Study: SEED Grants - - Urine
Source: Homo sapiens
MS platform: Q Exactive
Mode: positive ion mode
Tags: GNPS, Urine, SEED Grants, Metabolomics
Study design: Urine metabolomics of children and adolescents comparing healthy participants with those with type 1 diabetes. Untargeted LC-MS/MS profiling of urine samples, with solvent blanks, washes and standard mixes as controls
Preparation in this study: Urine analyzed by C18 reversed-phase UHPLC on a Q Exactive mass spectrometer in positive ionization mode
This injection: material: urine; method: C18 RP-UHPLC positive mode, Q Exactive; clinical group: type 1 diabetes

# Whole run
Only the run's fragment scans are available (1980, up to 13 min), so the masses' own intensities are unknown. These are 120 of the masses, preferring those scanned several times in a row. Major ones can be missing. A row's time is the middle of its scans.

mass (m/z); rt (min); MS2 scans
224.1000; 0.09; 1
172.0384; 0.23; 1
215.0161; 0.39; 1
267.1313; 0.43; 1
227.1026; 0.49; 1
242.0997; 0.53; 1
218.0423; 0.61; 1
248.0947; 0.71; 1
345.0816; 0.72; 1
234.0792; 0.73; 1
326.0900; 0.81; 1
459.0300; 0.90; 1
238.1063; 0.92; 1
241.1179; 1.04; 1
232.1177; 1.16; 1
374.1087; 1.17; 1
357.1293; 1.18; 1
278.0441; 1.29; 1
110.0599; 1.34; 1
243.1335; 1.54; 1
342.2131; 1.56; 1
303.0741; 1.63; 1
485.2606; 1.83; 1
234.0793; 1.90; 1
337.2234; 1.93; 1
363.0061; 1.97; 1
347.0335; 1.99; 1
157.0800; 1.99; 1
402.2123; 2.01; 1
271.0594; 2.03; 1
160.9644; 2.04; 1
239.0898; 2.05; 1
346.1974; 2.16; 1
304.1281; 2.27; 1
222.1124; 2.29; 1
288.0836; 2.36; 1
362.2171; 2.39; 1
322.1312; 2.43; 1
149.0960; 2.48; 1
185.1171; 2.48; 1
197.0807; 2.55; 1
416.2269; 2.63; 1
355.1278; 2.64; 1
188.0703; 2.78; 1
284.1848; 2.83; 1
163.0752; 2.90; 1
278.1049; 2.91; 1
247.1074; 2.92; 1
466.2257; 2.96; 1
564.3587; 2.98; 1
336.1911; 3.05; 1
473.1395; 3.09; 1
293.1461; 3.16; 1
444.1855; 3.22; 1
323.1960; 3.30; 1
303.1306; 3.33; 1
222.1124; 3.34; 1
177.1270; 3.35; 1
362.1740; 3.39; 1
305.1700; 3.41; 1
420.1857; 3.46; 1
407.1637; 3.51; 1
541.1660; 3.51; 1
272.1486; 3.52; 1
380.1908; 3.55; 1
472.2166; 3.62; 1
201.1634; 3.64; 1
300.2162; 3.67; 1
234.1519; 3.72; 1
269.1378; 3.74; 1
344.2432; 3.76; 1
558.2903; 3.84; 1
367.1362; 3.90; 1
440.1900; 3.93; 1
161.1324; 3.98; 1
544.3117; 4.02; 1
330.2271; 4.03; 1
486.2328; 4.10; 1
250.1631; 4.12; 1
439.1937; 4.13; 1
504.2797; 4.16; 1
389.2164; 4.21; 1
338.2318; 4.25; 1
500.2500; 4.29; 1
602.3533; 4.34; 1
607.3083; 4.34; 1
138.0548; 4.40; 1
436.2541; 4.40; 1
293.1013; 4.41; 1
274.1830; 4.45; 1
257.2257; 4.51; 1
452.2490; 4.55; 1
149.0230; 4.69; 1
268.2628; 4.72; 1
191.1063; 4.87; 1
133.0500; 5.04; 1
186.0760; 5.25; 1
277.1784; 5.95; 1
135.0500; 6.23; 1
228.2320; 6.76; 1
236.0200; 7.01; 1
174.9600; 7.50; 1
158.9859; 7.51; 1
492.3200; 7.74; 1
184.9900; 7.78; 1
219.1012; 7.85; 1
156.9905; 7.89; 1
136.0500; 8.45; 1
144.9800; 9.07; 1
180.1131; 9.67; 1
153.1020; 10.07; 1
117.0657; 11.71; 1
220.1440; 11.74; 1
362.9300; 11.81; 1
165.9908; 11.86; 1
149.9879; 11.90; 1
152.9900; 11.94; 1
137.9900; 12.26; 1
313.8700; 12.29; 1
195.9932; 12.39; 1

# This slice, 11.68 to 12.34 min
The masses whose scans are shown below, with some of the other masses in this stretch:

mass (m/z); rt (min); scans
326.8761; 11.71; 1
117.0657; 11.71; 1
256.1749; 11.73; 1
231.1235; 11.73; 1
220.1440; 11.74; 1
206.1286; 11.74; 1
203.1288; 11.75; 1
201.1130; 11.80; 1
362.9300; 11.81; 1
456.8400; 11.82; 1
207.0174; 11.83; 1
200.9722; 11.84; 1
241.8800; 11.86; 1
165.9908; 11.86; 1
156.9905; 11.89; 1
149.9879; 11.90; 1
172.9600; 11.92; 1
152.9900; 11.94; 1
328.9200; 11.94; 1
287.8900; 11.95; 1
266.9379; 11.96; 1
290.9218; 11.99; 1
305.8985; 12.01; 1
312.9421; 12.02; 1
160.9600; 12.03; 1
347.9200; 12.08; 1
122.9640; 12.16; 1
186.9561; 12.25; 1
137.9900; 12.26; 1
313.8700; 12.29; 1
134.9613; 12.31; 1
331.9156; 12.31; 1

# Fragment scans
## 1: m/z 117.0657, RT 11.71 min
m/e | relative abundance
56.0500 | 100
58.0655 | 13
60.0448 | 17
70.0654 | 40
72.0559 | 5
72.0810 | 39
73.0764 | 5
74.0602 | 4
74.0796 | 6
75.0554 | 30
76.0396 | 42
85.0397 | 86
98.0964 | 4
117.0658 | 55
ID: Composition C4H9N2O2+; not identified further. Estimated probability 1.00.
Assigned peaks: m/z 56.0500 C3H6N+ (loss of CH3NO2); m/z 58.0655 C3H8N+ (loss of CHNO2); m/z 60.0448 C2H6NO+ (loss of C2H3NO); m/z 73.0764 C3H9N2+ (loss of CO2); m/z 74.0602 C3H8NO+ (loss of HNCO); m/z 75.0554 C2H7N2O+ (loss of C2H2O); m/z 76.0396 C2H6NO2+ (loss of C2H3N); m/z 85.0397 C3H5N2O+ (loss of CH4O); m/z 117.0658 C4H9N2O2+ (precursor)

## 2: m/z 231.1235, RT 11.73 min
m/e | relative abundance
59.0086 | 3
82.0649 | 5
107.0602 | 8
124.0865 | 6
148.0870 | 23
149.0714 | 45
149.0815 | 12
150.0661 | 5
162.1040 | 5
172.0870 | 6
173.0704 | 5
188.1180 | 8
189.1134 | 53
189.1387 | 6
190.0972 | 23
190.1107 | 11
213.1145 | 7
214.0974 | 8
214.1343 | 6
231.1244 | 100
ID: Composition C12H15N4O+; not identified further. Estimated probability 0.99.
Assigned peaks: m/z 82.0649 C5H8N+; m/z 107.0602 C6H7N2+; m/z 124.0865 C6H10N3+; m/z 148.0870 C8H10N3+ (loss of C4H5NO); m/z 149.0714 C8H9N2O+ (loss of C4H6N2); m/z 149.0815 C7H9N4+ (loss of C5H6O); m/z 150.0661 C7H8N3O+ (loss of C5H7N); m/z 172.0870 C10H10N3+ (loss of C2H5NO); m/z 173.0704 C10H9N2O+ (loss of C2H6N2); m/z 188.1180 C11H14N3+ (loss of HNCO); m/z 189.1134 C10H13N4+ (loss of C2H2O); m/z 190.0972 C10H12N3O+ (loss of C2H3N); m/z 190.1107 C11H14N2O+•; m/z 214.0974 C12H12N3O+ (loss of NH3); m/z 231.1244 C12H15N4O+ (precursor)

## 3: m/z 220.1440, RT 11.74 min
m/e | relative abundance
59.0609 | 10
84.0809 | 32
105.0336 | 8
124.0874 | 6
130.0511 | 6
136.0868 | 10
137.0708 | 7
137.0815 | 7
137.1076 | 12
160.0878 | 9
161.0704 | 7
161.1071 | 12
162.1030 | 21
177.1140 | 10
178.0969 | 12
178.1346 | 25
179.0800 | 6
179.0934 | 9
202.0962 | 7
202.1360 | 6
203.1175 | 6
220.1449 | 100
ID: Ion C12H18N3O+, likely [M+H]+ of C12H17N3O; structure open. Estimated probability 0.82.
Assigned peaks: m/z 59.0609 C2H7N2+; m/z 84.0809 C5H10N+; m/z 105.0336 C7H5O+; m/z 124.0874 C6H10N3+ (loss of C6H8O); m/z 136.0868 C7H10N3+ (loss of C5H8O); m/z 137.0708 C7H9N2O+ (loss of C5H9N); m/z 137.1076 C8H13N2+ (loss of C4H5NO); m/z 161.0704 C9H9N2O+ (loss of C3H9N); m/z 161.1071 C10H13N2+ (loss of C2H5NO); m/z 162.1030 C9H12N3+ (loss of C3H6O); m/z 178.0969 C9H12N3O+ (loss of C3H6); m/z 178.1346 C10H16N3+ (loss of C2H2O); m/z 203.1175 C12H15N2O+ (loss of NH3); m/z 220.1449 C12H18N3O+ (precursor)

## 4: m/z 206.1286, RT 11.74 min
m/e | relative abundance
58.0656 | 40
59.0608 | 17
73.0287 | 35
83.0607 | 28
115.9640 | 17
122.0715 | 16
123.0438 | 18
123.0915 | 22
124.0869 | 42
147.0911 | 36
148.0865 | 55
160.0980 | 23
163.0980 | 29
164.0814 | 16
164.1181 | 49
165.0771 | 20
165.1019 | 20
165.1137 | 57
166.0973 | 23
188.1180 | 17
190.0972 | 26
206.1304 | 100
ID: Mass differences fit H2O to 188.1180, C2H2O to 164.1181, C3H6 to 164.0814. Fragments with one fitting formula: 166.0973 C8H12N3O+, 165.1019 C9H13N2O+, 164.1181 C9H14N3+, 163.0980 C8H11N4+, 148.0865 C8H10N3+, 147.0911 C9H11N2+, 124.0869 C6H10N3+, 123.0915 C7H11N2+, 122.0715 C6H8N3+, 83.0607 C4H7N2+, 59.0608 C2H7N2+, 58.0656 C3H8N+.

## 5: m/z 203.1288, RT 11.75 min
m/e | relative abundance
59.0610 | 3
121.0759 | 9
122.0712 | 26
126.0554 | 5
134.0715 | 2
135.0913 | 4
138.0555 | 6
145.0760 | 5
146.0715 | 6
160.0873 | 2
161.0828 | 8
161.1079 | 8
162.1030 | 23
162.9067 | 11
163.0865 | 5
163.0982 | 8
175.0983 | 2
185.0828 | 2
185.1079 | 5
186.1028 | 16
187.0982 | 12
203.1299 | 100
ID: Composition C11H15N4+; not identified further. Estimated probability 0.93.
Assigned peaks: m/z 59.0610 C2H7N2+; m/z 121.0759 C7H9N2+ (loss of C4H6N2); m/z 122.0712 C6H8N3+ (loss of C5H7N); m/z 134.0715 C7H8N3+ (loss of C4H7N); m/z 135.0913 C8H11N2+ (loss of C3H4N2); m/z 145.0760 C9H9N2+ (loss of C2H6N2); m/z 146.0715 C8H8N3+ (loss of C3H7N); m/z 160.0873 C9H10N3+ (loss of C2H5N); m/z 161.0828 C8H9N4+ (loss of C3H6); m/z 161.1079 C10H13N2+ (loss of CH2N2); m/z 162.1030 C9H12N3+ (loss of C2H3N); m/z 163.0982 C8H11N4+ (loss of C3H4); m/z 175.0983 C9H11N4+ (loss of C2H4); m/z 186.1028 C11H12N3+ (loss of NH3); m/z 187.0982 C10H11N4+ (loss of CH4); m/z 203.1299 C11H15N4+ (precursor)

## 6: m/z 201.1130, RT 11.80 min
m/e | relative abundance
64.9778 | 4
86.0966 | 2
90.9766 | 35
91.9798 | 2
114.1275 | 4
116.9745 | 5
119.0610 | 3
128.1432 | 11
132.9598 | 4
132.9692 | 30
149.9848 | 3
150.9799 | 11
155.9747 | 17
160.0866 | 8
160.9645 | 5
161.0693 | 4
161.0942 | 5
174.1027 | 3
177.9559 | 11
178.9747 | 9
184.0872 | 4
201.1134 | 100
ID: Tentative composition C11H13N4+. This spectrum alone may not be enough to confirm it.

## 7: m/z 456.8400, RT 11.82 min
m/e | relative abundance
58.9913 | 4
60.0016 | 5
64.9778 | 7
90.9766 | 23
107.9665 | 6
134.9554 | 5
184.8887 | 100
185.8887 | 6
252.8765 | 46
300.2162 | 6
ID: Likely inorganic or metal-containing ion. Estimated probability 0.80.

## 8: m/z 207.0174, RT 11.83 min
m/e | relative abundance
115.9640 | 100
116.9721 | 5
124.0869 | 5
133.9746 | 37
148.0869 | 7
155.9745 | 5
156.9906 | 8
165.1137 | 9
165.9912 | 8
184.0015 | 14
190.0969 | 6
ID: Not annotated.

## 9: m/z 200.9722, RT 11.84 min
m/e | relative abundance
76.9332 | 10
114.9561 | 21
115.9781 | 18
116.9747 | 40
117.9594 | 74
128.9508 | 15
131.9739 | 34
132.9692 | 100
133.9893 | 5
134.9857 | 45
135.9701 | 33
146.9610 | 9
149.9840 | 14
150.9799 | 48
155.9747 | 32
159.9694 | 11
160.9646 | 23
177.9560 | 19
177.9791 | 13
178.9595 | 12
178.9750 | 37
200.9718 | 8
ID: Likely inorganic or metal-containing ion. Estimated probability 0.80.

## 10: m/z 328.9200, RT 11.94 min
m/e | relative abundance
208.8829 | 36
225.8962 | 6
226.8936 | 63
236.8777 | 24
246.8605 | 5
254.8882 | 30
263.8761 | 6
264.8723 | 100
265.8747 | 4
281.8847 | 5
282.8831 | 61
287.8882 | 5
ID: Likely inorganic or metal-containing ion. Estimated probability 0.80.

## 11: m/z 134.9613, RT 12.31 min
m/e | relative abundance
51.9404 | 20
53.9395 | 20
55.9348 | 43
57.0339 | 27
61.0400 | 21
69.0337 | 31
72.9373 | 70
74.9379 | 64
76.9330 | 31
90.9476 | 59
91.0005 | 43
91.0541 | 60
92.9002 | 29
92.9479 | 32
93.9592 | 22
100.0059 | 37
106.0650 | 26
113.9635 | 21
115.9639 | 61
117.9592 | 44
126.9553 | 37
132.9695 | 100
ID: Likely inorganic or metal-containing ion. Estimated probability 0.80.

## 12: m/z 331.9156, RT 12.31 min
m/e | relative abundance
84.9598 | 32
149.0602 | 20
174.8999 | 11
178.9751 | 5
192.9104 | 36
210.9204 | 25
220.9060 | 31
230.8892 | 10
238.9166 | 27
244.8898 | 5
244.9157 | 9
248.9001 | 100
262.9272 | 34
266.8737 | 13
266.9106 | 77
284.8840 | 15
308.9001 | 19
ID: Likely inorganic or metal-containing ion. Estimated probability 0.80.

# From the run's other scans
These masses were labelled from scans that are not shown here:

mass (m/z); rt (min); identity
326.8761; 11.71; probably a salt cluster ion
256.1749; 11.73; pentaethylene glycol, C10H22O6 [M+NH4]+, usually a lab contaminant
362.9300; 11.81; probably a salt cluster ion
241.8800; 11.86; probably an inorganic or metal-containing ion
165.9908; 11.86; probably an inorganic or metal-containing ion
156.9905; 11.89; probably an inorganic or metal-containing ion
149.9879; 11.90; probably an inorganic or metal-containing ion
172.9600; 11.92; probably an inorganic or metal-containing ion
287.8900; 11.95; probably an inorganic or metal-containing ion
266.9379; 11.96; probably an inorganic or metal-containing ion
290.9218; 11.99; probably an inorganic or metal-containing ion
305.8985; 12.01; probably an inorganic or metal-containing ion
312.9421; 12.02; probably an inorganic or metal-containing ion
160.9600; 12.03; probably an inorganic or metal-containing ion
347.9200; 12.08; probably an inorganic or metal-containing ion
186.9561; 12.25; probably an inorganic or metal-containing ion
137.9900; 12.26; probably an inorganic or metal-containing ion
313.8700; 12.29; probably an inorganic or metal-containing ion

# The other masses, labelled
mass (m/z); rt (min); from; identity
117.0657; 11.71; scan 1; C4H9N2O2+
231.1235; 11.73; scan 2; C12H15N4O+
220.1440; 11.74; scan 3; probably C12H17N3O [M+H]+
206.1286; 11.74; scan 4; unknown
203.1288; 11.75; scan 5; C11H15N4+
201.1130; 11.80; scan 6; tentatively C11H13N4+
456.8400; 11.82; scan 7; probably an inorganic or metal-containing ion
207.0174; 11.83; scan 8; unknown
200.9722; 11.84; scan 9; probably an inorganic or metal-containing ion
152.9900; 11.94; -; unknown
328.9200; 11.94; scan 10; probably an inorganic or metal-containing ion
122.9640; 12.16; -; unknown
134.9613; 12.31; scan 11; probably an inorganic or metal-containing ion
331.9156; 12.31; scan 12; probably an inorganic or metal-containing ion